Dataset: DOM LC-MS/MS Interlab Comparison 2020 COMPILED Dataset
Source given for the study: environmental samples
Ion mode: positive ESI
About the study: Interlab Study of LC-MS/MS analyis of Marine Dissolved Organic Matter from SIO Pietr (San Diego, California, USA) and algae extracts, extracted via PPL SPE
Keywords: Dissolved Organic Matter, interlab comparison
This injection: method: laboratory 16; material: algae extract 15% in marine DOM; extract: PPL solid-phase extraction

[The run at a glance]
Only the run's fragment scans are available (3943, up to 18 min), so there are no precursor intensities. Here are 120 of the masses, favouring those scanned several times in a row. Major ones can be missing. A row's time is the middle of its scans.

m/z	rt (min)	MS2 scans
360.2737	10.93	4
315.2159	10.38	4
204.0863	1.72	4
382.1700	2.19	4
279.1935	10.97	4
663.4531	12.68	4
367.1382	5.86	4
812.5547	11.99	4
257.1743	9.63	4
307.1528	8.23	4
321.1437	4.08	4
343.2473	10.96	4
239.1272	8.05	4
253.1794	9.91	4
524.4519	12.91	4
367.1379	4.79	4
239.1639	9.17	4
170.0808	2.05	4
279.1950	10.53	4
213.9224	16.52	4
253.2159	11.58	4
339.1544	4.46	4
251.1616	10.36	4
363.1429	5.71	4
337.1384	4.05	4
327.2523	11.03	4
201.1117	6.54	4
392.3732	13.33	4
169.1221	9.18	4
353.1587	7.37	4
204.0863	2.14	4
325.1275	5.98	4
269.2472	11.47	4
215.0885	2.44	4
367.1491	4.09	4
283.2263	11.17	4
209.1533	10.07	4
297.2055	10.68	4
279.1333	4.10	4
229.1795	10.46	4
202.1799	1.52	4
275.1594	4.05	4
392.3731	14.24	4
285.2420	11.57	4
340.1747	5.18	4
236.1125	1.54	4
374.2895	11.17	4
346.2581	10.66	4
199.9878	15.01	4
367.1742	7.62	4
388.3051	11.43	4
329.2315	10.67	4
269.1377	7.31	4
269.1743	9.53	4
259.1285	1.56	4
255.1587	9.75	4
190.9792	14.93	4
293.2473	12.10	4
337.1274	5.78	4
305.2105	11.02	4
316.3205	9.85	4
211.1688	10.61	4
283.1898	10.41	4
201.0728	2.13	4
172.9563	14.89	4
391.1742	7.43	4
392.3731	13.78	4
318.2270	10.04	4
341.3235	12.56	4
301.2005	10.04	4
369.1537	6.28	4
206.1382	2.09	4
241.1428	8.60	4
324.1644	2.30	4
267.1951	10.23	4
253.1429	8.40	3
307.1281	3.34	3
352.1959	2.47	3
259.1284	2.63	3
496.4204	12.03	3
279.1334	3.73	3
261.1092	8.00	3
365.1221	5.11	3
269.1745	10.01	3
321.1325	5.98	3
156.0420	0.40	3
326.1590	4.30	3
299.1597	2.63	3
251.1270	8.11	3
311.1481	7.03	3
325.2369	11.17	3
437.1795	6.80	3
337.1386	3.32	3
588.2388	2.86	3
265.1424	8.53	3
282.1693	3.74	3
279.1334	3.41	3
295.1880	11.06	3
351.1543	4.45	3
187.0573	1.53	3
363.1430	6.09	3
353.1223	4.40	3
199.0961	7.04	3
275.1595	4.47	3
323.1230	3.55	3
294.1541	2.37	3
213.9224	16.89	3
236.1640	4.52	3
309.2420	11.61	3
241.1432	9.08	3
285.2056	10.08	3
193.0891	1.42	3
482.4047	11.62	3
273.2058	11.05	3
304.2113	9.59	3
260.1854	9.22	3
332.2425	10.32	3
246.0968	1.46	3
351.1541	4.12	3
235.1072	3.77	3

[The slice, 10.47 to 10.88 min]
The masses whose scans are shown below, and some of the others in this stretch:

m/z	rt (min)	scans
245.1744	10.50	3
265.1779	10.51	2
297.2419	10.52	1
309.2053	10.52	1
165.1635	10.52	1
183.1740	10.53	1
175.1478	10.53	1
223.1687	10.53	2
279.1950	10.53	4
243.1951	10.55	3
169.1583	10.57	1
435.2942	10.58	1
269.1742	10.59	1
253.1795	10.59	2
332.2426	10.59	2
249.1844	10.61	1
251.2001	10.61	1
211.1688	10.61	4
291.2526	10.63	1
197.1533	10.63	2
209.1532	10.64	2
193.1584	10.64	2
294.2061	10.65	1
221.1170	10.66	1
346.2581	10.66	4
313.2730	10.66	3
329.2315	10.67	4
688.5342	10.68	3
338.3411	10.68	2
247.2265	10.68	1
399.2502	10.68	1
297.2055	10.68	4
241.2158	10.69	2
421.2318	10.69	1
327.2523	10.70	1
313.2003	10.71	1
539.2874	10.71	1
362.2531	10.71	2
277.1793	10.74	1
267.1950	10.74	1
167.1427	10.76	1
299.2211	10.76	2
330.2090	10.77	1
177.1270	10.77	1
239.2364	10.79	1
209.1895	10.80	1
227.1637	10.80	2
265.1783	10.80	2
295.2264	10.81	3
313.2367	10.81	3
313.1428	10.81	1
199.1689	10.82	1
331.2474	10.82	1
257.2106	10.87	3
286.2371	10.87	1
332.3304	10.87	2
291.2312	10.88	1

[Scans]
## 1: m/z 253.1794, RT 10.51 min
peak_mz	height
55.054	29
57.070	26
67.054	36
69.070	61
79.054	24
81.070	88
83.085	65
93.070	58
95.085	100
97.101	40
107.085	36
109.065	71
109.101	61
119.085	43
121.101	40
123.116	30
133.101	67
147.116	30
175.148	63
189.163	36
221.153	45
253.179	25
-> The ion is C15H25O3+. Estimated probability 1.00.
Peak assignments:
55.054 = C4H7+
57.070 = C4H9+
67.054 = C5H7+
69.070 = C5H9+
79.054 = C6H7+
81.070 = C6H9+
83.085 = C6H11+
93.070 = C7H9+
95.085 = C7H11+
97.101 = C7H13+
107.085 = C8H11+
109.065 = C7H9O+
109.101 = C8H13+
119.085 = C9H11+
121.101 = C9H13+
123.116 = C9H15+
133.101 = C10H13+
147.116 = C11H15+
175.148 = C13H19+
189.163 = C14H21+
221.153 = C14H21O2+
253.179 = C15H25O3+ precursor

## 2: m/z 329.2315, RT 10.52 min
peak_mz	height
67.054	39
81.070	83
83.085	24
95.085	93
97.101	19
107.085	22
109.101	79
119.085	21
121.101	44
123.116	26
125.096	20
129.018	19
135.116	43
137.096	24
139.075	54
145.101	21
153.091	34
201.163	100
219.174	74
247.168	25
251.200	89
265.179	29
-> Likely formula C18H32O5 ([M+H]+, ion C18H33O5+). Estimated probability 0.90.
Peak assignments:
67.054 = C5H7+
81.070 = C6H9+
83.085 = C6H11+
95.085 = C7H11+
97.101 = C7H13+
107.085 = C8H11+
109.101 = C8H13+
119.085 = C9H11+
121.101 = C9H13+
123.116 = C9H15+
125.096 = C8H13O+
129.018 = C5H5O4+
135.116 = C10H15+
137.096 = C9H13O+
139.075 = C8H11O2+
145.101 = C11H13+
153.091 = C9H13O2+
201.163 = C15H21+
219.174 = C15H23O+
247.168 = C16H23O2+
251.200 = C16H27O2+
265.179 = C16H25O3+

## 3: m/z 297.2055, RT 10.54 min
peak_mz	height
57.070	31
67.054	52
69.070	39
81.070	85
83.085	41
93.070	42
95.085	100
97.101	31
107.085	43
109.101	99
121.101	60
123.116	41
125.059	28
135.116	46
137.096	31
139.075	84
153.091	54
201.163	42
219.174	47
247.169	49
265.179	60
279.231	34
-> The ion is C17H29O4+. Estimated probability 0.94.
Peak assignments:
57.070 = C4H9+
67.054 = C5H7+
69.070 = C5H9+
81.070 = C6H9+
83.085 = C6H11+
93.070 = C7H9+
95.085 = C7H11+
97.101 = C7H13+
107.085 = C8H11+
109.101 = C8H13+
121.101 = C9H13+
123.116 = C9H15+
125.059 = C7H9O2+
135.116 = C10H15+
137.096 = C9H13O+
139.075 = C8H11O2+
153.091 = C9H13O2+
201.163 = C15H21+
219.174 = C15H23O+
247.169 = C16H23O2+
265.179 = C16H25O3+

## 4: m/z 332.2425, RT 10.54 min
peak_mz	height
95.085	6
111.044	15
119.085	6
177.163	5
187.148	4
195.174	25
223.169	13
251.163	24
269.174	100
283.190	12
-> The ion is C17H34NO5+. Estimated probability 1.00.
Peak assignments:
95.085 = C7H11+
111.044 = C6H7O2+
119.085 = C9H11+
177.163 = C13H21+
187.148 = C14H19+
195.174 = C13H23O+
223.169 = C14H23O2+
251.163 = C15H23O3+
269.174 = C15H25O4+
283.190 = C16H27O4+

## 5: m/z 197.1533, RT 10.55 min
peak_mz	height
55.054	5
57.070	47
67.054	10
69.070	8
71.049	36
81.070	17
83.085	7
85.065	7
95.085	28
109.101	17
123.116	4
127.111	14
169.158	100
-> The ion is C12H21O2+. Estimated probability 1.00.
Peak assignments:
55.054 = C4H7+
57.070 = C4H9+
67.054 = C5H7+
69.070 = C5H9+
71.049 = C4H7O+
81.070 = C6H9+
83.085 = C6H11+
85.065 = C5H9O+
95.085 = C7H11+
109.101 = C8H13+
123.116 = C9H15+
127.111 = C8H15O+
169.158 = C11H21O+

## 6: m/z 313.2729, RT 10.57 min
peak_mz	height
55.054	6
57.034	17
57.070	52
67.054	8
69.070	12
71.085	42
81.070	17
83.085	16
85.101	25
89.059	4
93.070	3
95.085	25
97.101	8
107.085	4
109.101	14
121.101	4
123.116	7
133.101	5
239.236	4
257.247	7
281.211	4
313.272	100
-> The ion is C19H37O3+. Estimated probability 1.00. Likely class: Glycerolipids.
Peak assignments:
55.054 = C4H7+
57.034 = C3H5O+
57.070 = C4H9+
67.054 = C5H7+
69.070 = C5H9+
71.085 = C5H11+
81.070 = C6H9+
83.085 = C6H11+
85.101 = C6H13+
93.070 = C7H9+
95.085 = C7H11+
97.101 = C7H13+
107.085 = C8H11+
109.101 = C8H13+
121.101 = C9H13+
123.116 = C9H15+
133.101 = C10H13+
239.236 = C16H31O+
257.247 = C16H33O2+
313.272 = C19H37O3+ precursor

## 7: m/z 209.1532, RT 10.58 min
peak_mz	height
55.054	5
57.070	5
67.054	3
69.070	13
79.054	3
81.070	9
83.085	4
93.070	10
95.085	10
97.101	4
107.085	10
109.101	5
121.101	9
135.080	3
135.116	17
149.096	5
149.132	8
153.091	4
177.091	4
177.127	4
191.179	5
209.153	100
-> The ion is C13H21O2+. Estimated probability 1.00.
Peak assignments:
55.054 = C4H7+
57.070 = C4H9+
67.054 = C5H7+
69.070 = C5H9+
79.054 = C6H7+
81.070 = C6H9+
83.085 = C6H11+
93.070 = C7H9+
95.085 = C7H11+
97.101 = C7H13+
107.085 = C8H11+
109.101 = C8H13+
121.101 = C9H13+
135.080 = C9H11O+
135.116 = C10H15+
149.096 = C10H13O+
149.132 = C11H17+
153.091 = C9H13O2+
177.127 = C12H17O+
209.153 = C13H21O2+ precursor

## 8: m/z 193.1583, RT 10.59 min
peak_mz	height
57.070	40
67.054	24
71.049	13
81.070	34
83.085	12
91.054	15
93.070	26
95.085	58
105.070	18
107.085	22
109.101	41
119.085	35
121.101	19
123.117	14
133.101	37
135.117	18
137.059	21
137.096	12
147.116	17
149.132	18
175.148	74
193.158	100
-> The ion is C13H21O+. Estimated probability 1.00.
Peak assignments:
57.070 = C4H9+
67.054 = C5H7+
71.049 = C4H7O+
81.070 = C6H9+
83.085 = C6H11+
91.054 = C7H7+
93.070 = C7H9+
95.085 = C7H11+
105.070 = C8H9+
107.085 = C8H11+
109.101 = C8H13+
119.085 = C9H11+
121.101 = C9H13+
123.117 = C9H15+
133.101 = C10H13+
135.117 = C10H15+
137.096 = C9H13O+
147.116 = C11H15+
149.132 = C11H17+
175.148 = C13H19+
193.158 = C13H21O+ precursor

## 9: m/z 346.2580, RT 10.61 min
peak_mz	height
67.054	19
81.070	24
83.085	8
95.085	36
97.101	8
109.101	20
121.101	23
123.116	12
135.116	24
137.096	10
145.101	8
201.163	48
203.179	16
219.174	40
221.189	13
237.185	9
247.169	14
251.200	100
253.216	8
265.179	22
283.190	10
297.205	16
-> Comes out with scan 2, and the two masses fit one molecule, C18H32O5, as [M+H]+ there and [M+NH4]+ here. That would make the ion C18H36NO5+.
Peak assignments:
67.054 = C5H7+
81.070 = C6H9+
83.085 = C6H11+
95.085 = C7H11+
97.101 = C7H13+
109.101 = C8H13+
121.101 = C9H13+
123.116 = C9H15+
135.116 = C10H15+
137.096 = C9H13O+
145.101 = C11H13+
201.163 = C15H21+
203.179 = C15H23+
219.174 = C15H23O+
221.189 = C15H25O+
237.185 = C15H25O2+
247.169 = C16H23O2+
251.200 = C16H27O2+
253.216 = C16H29O2+
265.179 = C16H25O3+
283.190 = C16H27O4+
297.205 = C17H29O4+

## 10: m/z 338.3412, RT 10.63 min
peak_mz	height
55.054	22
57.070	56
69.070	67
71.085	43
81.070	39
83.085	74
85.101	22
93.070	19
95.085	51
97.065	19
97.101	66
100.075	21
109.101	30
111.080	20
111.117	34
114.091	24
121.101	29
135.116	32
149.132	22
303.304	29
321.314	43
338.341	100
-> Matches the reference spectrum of FA 22:1 amide: C22H43NO, ion [M+H]+.
Peak assignments:
55.054 = C4H7+
57.070 = C4H9+
69.070 = C5H9+
71.085 = C5H11+
81.070 = C6H9+
83.085 = C6H11+
85.101 = C6H13+
93.070 = C7H9+
95.085 = C7H11+
97.065 = C6H9O+
97.101 = C7H13+
100.075 = C5H10NO+
109.101 = C8H13+
111.080 = C7H11O+
111.117 = C8H15+
114.091 = C6H12NO+
121.101 = C9H13+
135.116 = C10H15+
149.132 = C11H17+
303.304 = C22H39+
321.314 = C22H41O+
338.341 = C22H44NO+ precursor

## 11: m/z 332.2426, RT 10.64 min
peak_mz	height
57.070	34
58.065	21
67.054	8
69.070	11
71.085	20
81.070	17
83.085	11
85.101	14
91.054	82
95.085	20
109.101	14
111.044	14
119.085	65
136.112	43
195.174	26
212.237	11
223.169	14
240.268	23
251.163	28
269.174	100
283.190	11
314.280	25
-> The ion is C17H34NO5+. A better scan would help confirm this. Estimated probability 0.97.
Peak assignments:
57.070 = C4H9+
67.054 = C5H7+
69.070 = C5H9+
71.085 = C5H11+
81.070 = C6H9+
83.085 = C6H11+
85.101 = C6H13+
91.054 = C7H7+
95.085 = C7H11+
109.101 = C8H13+
111.044 = C6H7O2+
119.085 = C9H11+
195.174 = C13H23O+
212.237 = C14H30N+
223.169 = C14H23O2+
251.163 = C15H23O3+
269.174 = C15H25O4+
283.190 = C16H27O4+

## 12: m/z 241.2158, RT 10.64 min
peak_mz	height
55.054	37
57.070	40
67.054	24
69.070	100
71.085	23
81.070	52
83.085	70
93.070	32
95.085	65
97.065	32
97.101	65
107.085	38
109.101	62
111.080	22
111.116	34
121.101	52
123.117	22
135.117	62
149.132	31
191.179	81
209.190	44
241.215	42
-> Likely formula C15H28O2 ([M+H]+, ion C15H29O2+). Estimated probability 0.77. Likely class: Fatty Acyls.
Peak assignments:
55.054 = C4H7+
57.070 = C4H9+
67.054 = C5H7+
69.070 = C5H9+
71.085 = C5H11+
81.070 = C6H9+
83.085 = C6H11+
93.070 = C7H9+
95.085 = C7H11+
97.065 = C6H9O+
97.101 = C7H13+
107.085 = C8H11+
109.101 = C8H13+
111.080 = C7H11O+
111.116 = C8H15+
121.101 = C9H13+
123.117 = C9H15+
191.179 = C14H23+
209.190 = C14H25O+
241.215 = C15H29O2+ precursor

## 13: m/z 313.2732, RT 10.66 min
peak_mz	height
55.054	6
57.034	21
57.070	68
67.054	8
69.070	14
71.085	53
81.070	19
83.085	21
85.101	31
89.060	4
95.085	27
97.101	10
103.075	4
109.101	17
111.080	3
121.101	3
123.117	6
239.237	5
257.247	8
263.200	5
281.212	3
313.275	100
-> The ion is C19H37O3+. Estimated probability 1.00. Likely class: Glycerolipids.
Peak assignments:
55.054 = C4H7+
57.034 = C3H5O+
57.070 = C4H9+
67.054 = C5H7+
69.070 = C5H9+
71.085 = C5H11+
81.070 = C6H9+
83.085 = C6H11+
85.101 = C6H13+
95.085 = C7H11+
97.101 = C7H13+
103.075 = C5H11O2+
109.101 = C8H13+
111.080 = C7H11O+
121.101 = C9H13+
123.117 = C9H15+
239.237 = C16H31O+
257.247 = C16H33O2+
313.275 = C19H37O3+ precursor

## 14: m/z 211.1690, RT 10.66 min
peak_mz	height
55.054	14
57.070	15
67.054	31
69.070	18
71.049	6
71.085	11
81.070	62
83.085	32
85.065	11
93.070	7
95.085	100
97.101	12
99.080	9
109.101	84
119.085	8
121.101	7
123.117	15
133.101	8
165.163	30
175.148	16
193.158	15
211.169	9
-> The ion is C13H23O2+. Estimated probability 1.00.
Peak assignments:
55.054 = C4H7+
57.070 = C4H9+
67.054 = C5H7+
69.070 = C5H9+
71.049 = C4H7O+
71.085 = C5H11+
81.070 = C6H9+
83.085 = C6H11+
85.065 = C5H9O+
93.070 = C7H9+
95.085 = C7H11+
97.101 = C7H13+
99.080 = C6H11O+
109.101 = C8H13+
121.101 = C9H13+
123.117 = C9H15+
133.101 = C10H13+
165.163 = C12H21+
175.148 = C13H19+
193.158 = C13H21O+
211.169 = C13H23O2+ precursor

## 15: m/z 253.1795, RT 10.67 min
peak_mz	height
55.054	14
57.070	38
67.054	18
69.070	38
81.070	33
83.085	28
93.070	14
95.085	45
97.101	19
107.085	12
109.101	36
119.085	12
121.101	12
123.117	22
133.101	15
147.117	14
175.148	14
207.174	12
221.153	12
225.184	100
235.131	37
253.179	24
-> The ion is C15H25O3+. Estimated probability 1.00.
Peak assignments:
55.054 = C4H7+
57.070 = C4H9+
67.054 = C5H7+
69.070 = C5H9+
81.070 = C6H9+
83.085 = C6H11+
93.070 = C7H9+
95.085 = C7H11+
97.101 = C7H13+
107.085 = C8H11+
109.101 = C8H13+
119.085 = C9H11+
121.101 = C9H13+
123.117 = C9H15+
133.101 = C10H13+
147.117 = C11H15+
175.148 = C13H19+
207.174 = C14H23O+
221.153 = C14H21O2+
225.184 = C14H25O2+
253.179 = C15H25O3+ precursor

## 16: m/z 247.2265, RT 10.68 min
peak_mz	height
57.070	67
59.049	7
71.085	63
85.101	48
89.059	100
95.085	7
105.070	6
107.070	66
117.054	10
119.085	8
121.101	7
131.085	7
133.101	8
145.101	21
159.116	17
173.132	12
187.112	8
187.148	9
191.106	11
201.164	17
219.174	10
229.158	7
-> Likely formula C14H30O3 ([M+H]+, ion C14H31O3+). Estimated probability 0.97. Likely class: Organooxygen compounds.
Ranked candidates for C14H30O3 [M+H]+:
41% 2-(2-decoxyethoxy)ethanol, CCCCCCCCCCOCCOCCO
59% not listed
Peak assignments:
57.070 = C4H9+
59.049 = C3H7O+
71.085 = C5H11+
85.101 = C6H13+
95.085 = C7H11+
107.070 = C4H11O3+
121.101 = C9H13+

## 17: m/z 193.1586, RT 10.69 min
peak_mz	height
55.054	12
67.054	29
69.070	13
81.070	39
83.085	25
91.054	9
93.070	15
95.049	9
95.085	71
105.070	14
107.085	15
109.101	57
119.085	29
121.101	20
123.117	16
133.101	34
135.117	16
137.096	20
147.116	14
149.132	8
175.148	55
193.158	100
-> Level 3: related to the [M+H]+ ion of b-Caryophyllene oxide, C=C1CCC2OC2(C)CCC2C1CC2(C)C, with -C2H4 (-28.0313 Da). Formula C13H20O, [M+H]+. The formula is firmer than the structure.
Peak assignments:
55.054 = C4H7+
67.054 = C5H7+
69.070 = C5H9+
81.070 = C6H9+
83.085 = C6H11+
91.054 = C7H7+
93.070 = C7H9+
95.049 = C6H7O+
95.085 = C7H11+
105.070 = C8H9+
107.085 = C8H11+
109.101 = C8H13+
119.085 = C9H11+
121.101 = C9H13+
123.117 = C9H15+
133.101 = C10H13+
135.117 = C10H15+
137.096 = C9H13O+
147.116 = C11H15+
149.132 = C11H17+
175.148 = C13H19+
193.158 = C13H21O+ precursor

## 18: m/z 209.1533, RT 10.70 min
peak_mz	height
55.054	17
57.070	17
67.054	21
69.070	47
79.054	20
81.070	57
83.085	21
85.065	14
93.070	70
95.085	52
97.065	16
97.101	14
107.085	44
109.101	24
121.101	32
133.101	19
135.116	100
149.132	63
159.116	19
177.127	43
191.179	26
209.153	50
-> The ion is C13H21O2+. Possibly formed in the source. Estimated probability 1.00.
Peak assignments:
55.054 = C4H7+
57.070 = C4H9+
67.054 = C5H7+
69.070 = C5H9+
79.054 = C6H7+
81.070 = C6H9+
83.085 = C6H11+
85.065 = C5H9O+
93.070 = C7H9+
95.085 = C7H11+
97.065 = C6H9O+
97.101 = C7H13+
107.085 = C8H11+
109.101 = C8H13+
121.101 = C9H13+
133.101 = C10H13+
135.116 = C10H15+
149.132 = C11H17+
159.116 = C12H15+
177.127 = C12H17O+
209.153 = C13H21O2+ precursor

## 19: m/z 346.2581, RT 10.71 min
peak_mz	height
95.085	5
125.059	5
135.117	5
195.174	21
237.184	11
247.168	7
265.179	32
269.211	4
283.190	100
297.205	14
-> Appears at about the same time as scan 2, and the two masses fit one molecule, C18H32O5, as [M+H]+ there and [M+NH4]+ here. The ion is then C18H36NO5+.
Peak assignments:
95.085 = C7H11+
125.059 = C7H9O2+
135.117 = C10H15+
195.174 = C13H23O+
237.184 = C15H25O2+
247.168 = C16H23O2+
265.179 = C16H25O3+
269.211 = C16H29O3+
283.190 = C16H27O4+
297.205 = C17H29O4+

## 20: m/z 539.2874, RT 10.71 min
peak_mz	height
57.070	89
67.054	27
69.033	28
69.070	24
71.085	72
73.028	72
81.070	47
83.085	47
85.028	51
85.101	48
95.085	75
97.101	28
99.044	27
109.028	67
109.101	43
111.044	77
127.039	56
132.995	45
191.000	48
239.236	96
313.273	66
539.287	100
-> Tentative composition C25H47O10S+. This ion alone may not settle the call. Estimated probability 0.78.
Peak assignments:
57.070 = C4H9+
67.054 = C5H7+
69.033 = C4H5O+
69.070 = C5H9+
71.085 = C5H11+
73.028 = C3H5O2+
81.070 = C6H9+
83.085 = C6H11+
85.028 = C4H5O2+
85.101 = C6H13+
95.085 = C7H11+
97.101 = C7H13+
99.044 = C5H7O2+
109.028 = C6H5O2+
109.101 = C8H13+
111.044 = C6H7O2+
127.039 = C6H7O3+
132.995 = C4H5O3S+
191.000 = C6H7O5S+
239.236 = C16H31O+
313.273 = C19H37O3+
539.287 = C25H47O10S+ precursor

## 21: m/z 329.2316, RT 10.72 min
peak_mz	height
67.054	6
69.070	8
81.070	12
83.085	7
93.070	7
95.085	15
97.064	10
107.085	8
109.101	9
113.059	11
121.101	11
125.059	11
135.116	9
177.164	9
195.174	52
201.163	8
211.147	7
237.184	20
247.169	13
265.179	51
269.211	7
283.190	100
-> Likely formula C18H32O5 ([M+H]+, ion C18H33O5+). Estimated probability 0.89.
Peak assignments:
67.054 = C5H7+
69.070 = C5H9+
81.070 = C6H9+
83.085 = C6H11+
93.070 = C7H9+
95.085 = C7H11+
97.064 = C6H9O+
107.085 = C8H11+
109.101 = C8H13+
113.059 = C6H9O2+
121.101 = C9H13+
125.059 = C7H9O2+
135.116 = C10H15+
177.164 = C13H21+
195.174 = C13H23O+
201.163 = C15H21+
211.147 = C16H19+
237.184 = C15H25O2+
247.169 = C16H23O2+
265.179 = C16H25O3+
269.211 = C16H29O3+
283.190 = C16H27O4+

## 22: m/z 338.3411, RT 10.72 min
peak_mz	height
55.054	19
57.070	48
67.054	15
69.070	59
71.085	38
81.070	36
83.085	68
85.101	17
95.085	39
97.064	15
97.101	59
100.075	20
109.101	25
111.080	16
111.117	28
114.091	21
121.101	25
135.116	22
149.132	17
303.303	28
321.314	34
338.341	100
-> Likely formula C22H43NO ([M+H]+, ion C22H44NO+). Estimated probability 0.95. Likely class: Fatty Acyls.
Peak assignments:
55.054 = C4H7+
57.070 = C4H9+
67.054 = C5H7+
69.070 = C5H9+
71.085 = C5H11+
81.070 = C6H9+
83.085 = C6H11+
85.101 = C6H13+
95.085 = C7H11+
97.064 = C6H9O+
97.101 = C7H13+
100.075 = C5H10NO+
109.101 = C8H13+
111.080 = C7H11O+
111.117 = C8H15+
114.091 = C6H12NO+
121.101 = C9H13+
135.116 = C10H15+
149.132 = C11H17+
303.303 = C22H39+
321.314 = C22H41O+
338.341 = C22H44NO+ precursor

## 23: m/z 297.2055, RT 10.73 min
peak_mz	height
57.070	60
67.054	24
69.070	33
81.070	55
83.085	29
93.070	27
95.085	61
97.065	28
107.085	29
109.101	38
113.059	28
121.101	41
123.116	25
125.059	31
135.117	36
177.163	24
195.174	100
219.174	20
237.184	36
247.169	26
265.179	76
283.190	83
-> Tentative composition C17H29O4+. Estimated probability 0.80.
Peak assignments:
57.070 = C4H9+
67.054 = C5H7+
69.070 = C5H9+
81.070 = C6H9+
83.085 = C6H11+
93.070 = C7H9+
95.085 = C7H11+
97.065 = C6H9O+
107.085 = C8H11+
109.101 = C8H13+
113.059 = C6H9O2+
121.101 = C9H13+
123.116 = C9H15+
125.059 = C7H9O2+
135.117 = C10H15+
177.163 = C13H21+
195.174 = C13H23O+
219.174 = C15H23O+
237.184 = C15H25O2+
247.169 = C16H23O2+
265.179 = C16H25O3+
283.190 = C16H27O4+

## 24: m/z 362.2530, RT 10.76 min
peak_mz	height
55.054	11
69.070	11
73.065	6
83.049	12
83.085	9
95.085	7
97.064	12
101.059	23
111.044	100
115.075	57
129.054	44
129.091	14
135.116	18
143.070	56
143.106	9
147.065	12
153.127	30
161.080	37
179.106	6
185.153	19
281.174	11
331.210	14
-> The ion is C18H36NO6+. Estimated probability 1.00. Likely class: Fatty Acyls.
Peak assignments:
55.054 = C4H7+
69.070 = C5H9+
73.065 = C4H9O+
83.049 = C5H7O+
83.085 = C6H11+
95.085 = C7H11+
97.064 = C6H9O+
101.059 = C5H9O2+
111.044 = C6H7O2+
115.075 = C6H11O2+
129.054 = C6H9O3+
129.091 = C7H13O2+
135.116 = C10H15+
143.070 = C7H11O3+
143.106 = C8H15O2+
147.065 = C6H11O4+
153.127 = C10H17O+
161.080 = C7H13O4+
179.106 = C11H15O2+
185.153 = C11H21O2+
281.174 = C16H25O4+
331.210 = C17H31O6+

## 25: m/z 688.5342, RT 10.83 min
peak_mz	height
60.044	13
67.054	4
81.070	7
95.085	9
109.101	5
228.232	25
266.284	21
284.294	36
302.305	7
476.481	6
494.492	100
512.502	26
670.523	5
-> Likely alpha-glucuronyl ceramide, CCCCCCCCCCCCCCCC(O)C(COC1OC(C(=O)O)C(O)C(O)C1O)NC(=O)CCCCCCCCCCCCC or a close isomer (C38H73NO9, [M+H]+). Estimated probability 0.75. Likely class: Sphingolipids.
Peak assignments:
60.044 = C2H6NO+
67.054 = C5H7+
81.070 = C6H9+
95.085 = C7H11+
109.101 = C8H13+
228.232 = C14H30NO+
266.284 = C18H36N+
284.294 = C18H38NO+
302.305 = C18H40NO2+
476.481 = C32H62NO+
494.492 = C32H64NO2+
512.502 = C32H66NO3+
670.523 = C38H72NO8+

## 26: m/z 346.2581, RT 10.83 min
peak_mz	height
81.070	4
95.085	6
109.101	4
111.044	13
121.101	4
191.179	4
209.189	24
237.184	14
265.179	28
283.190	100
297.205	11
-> This mass peaks at the same time as that of scan 2, and together they fit one molecule, C18H32O5, as [M+H]+ there and [M+NH4]+ here. That would make the ion C18H36NO5+.
Peak assignments:
81.070 = C6H9+
95.085 = C7H11+
109.101 = C8H13+
111.044 = C6H7O2+
121.101 = C9H13+
209.189 = C14H25O+
237.184 = C15H25O2+
265.179 = C16H25O3+
283.190 = C16H27O4+
297.205 = C17H29O4+

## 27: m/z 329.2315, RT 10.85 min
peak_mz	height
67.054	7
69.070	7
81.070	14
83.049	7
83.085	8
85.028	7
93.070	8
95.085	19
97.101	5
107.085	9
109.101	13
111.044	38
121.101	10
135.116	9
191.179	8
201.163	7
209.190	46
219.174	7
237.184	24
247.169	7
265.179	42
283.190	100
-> Likely formula C18H32O5 ([M+H]+, ion C18H33O5+). Estimated probability 0.87.
Peak assignments:
67.054 = C5H7+
69.070 = C5H9+
81.070 = C6H9+
83.049 = C5H7O+
83.085 = C6H11+
85.028 = C4H5O2+
93.070 = C7H9+
95.085 = C7H11+
97.101 = C7H13+
107.085 = C8H11+
109.101 = C8H13+
111.044 = C6H7O2+
121.101 = C9H13+
135.116 = C10H15+
191.179 = C14H23+
201.163 = C15H21+
209.190 = C14H25O+
219.174 = C15H23O+
237.184 = C15H25O2+
247.169 = C16H23O2+
265.179 = C16H25O3+
283.190 = C16H27O4+

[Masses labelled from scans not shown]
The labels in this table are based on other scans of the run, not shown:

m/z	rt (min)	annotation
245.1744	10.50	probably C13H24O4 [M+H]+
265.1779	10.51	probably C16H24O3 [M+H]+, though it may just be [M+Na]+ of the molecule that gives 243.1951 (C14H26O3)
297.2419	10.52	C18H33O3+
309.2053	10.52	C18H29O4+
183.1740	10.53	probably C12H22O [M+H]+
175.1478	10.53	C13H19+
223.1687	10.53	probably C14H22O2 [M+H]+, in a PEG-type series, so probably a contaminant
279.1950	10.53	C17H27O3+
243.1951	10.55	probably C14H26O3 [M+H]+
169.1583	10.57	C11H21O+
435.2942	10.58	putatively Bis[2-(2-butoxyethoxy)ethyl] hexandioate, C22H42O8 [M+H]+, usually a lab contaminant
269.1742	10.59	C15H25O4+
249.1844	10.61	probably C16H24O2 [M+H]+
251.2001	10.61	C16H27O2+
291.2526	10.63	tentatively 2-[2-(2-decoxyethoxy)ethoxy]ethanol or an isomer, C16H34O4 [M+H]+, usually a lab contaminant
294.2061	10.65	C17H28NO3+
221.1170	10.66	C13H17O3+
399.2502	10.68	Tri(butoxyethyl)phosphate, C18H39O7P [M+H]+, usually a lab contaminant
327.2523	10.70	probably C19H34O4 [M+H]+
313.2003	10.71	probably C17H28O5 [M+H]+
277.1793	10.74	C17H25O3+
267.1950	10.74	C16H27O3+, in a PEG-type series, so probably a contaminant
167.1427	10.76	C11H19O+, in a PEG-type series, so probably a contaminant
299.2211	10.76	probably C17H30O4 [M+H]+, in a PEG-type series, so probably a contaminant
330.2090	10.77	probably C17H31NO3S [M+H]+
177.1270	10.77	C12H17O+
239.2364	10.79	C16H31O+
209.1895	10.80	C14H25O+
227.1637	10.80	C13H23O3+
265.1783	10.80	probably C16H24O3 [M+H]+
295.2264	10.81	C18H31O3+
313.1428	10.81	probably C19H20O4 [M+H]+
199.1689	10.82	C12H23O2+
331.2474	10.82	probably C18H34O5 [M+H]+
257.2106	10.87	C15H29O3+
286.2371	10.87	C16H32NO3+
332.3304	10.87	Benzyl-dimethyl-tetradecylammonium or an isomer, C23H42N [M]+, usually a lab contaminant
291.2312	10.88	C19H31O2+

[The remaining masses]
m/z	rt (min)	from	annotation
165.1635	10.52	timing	probably [M+H-H2O]+ of the molecule that gives 183.1740 (C12H22O)
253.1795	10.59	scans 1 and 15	C15H25O3+
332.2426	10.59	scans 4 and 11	C17H34NO5+
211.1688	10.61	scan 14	C13H23O2+, in a PEG-type series, so probably a contaminant
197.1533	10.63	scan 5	C12H21O2+
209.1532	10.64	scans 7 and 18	C13H21O2+
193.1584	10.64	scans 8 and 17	probably C13H20O [M+H]+
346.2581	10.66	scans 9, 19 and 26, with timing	probably [M+NH4]+ of the molecule that gives 329.2315 (C18H32O5)
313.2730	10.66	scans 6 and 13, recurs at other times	C19H37O3+ (perhaps background, or a peak's tail)
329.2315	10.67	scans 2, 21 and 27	probably C18H32O5 [M+H]+
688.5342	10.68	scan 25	likely alpha-glucuronyl ceramide or an isomer, C38H73NO9 [M+H]+
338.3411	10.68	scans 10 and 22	putatively FA 22:1 amide, C22H43NO [M+H]+, usually a lab contaminant
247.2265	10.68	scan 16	probably C14H30O3 [M+H]+
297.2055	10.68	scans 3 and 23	C17H29O4+
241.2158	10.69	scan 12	probably C15H28O2 [M+H]+
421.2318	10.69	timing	probably [M+Na]+ of the molecule that gives 399.2502 (Tri(butoxyethyl)phosphate), usually a lab contaminant
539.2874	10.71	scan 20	tentatively C25H47O10S+
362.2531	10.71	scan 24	C18H36NO6+
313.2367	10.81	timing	probably [M+H-H2O]+ of the molecule that gives 331.2474 (C18H34O5)

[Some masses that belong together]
- At 10.53 min, 2 masses probably come from one molecule, C12H22O: 183.1740 [M+H]+ and 165.1635 [M+H-H2O]+.
- At 10.67 min, 2 masses probably come from one molecule, C18H32O5: 329.2315 [M+H]+ and 346.2581 [M+NH4]+.
- At 10.68 min, 2 masses probably come from one molecule, Tri(butoxyethyl)phosphate (C18H39O7P), usually a lab contaminant: 399.2502 [M+H]+ and 421.2318 [M+Na]+.
- At 10.82 min, 2 masses probably come from one molecule, C18H34O5: 331.2474 [M+H]+ and 313.2367 [M+H-H2O]+.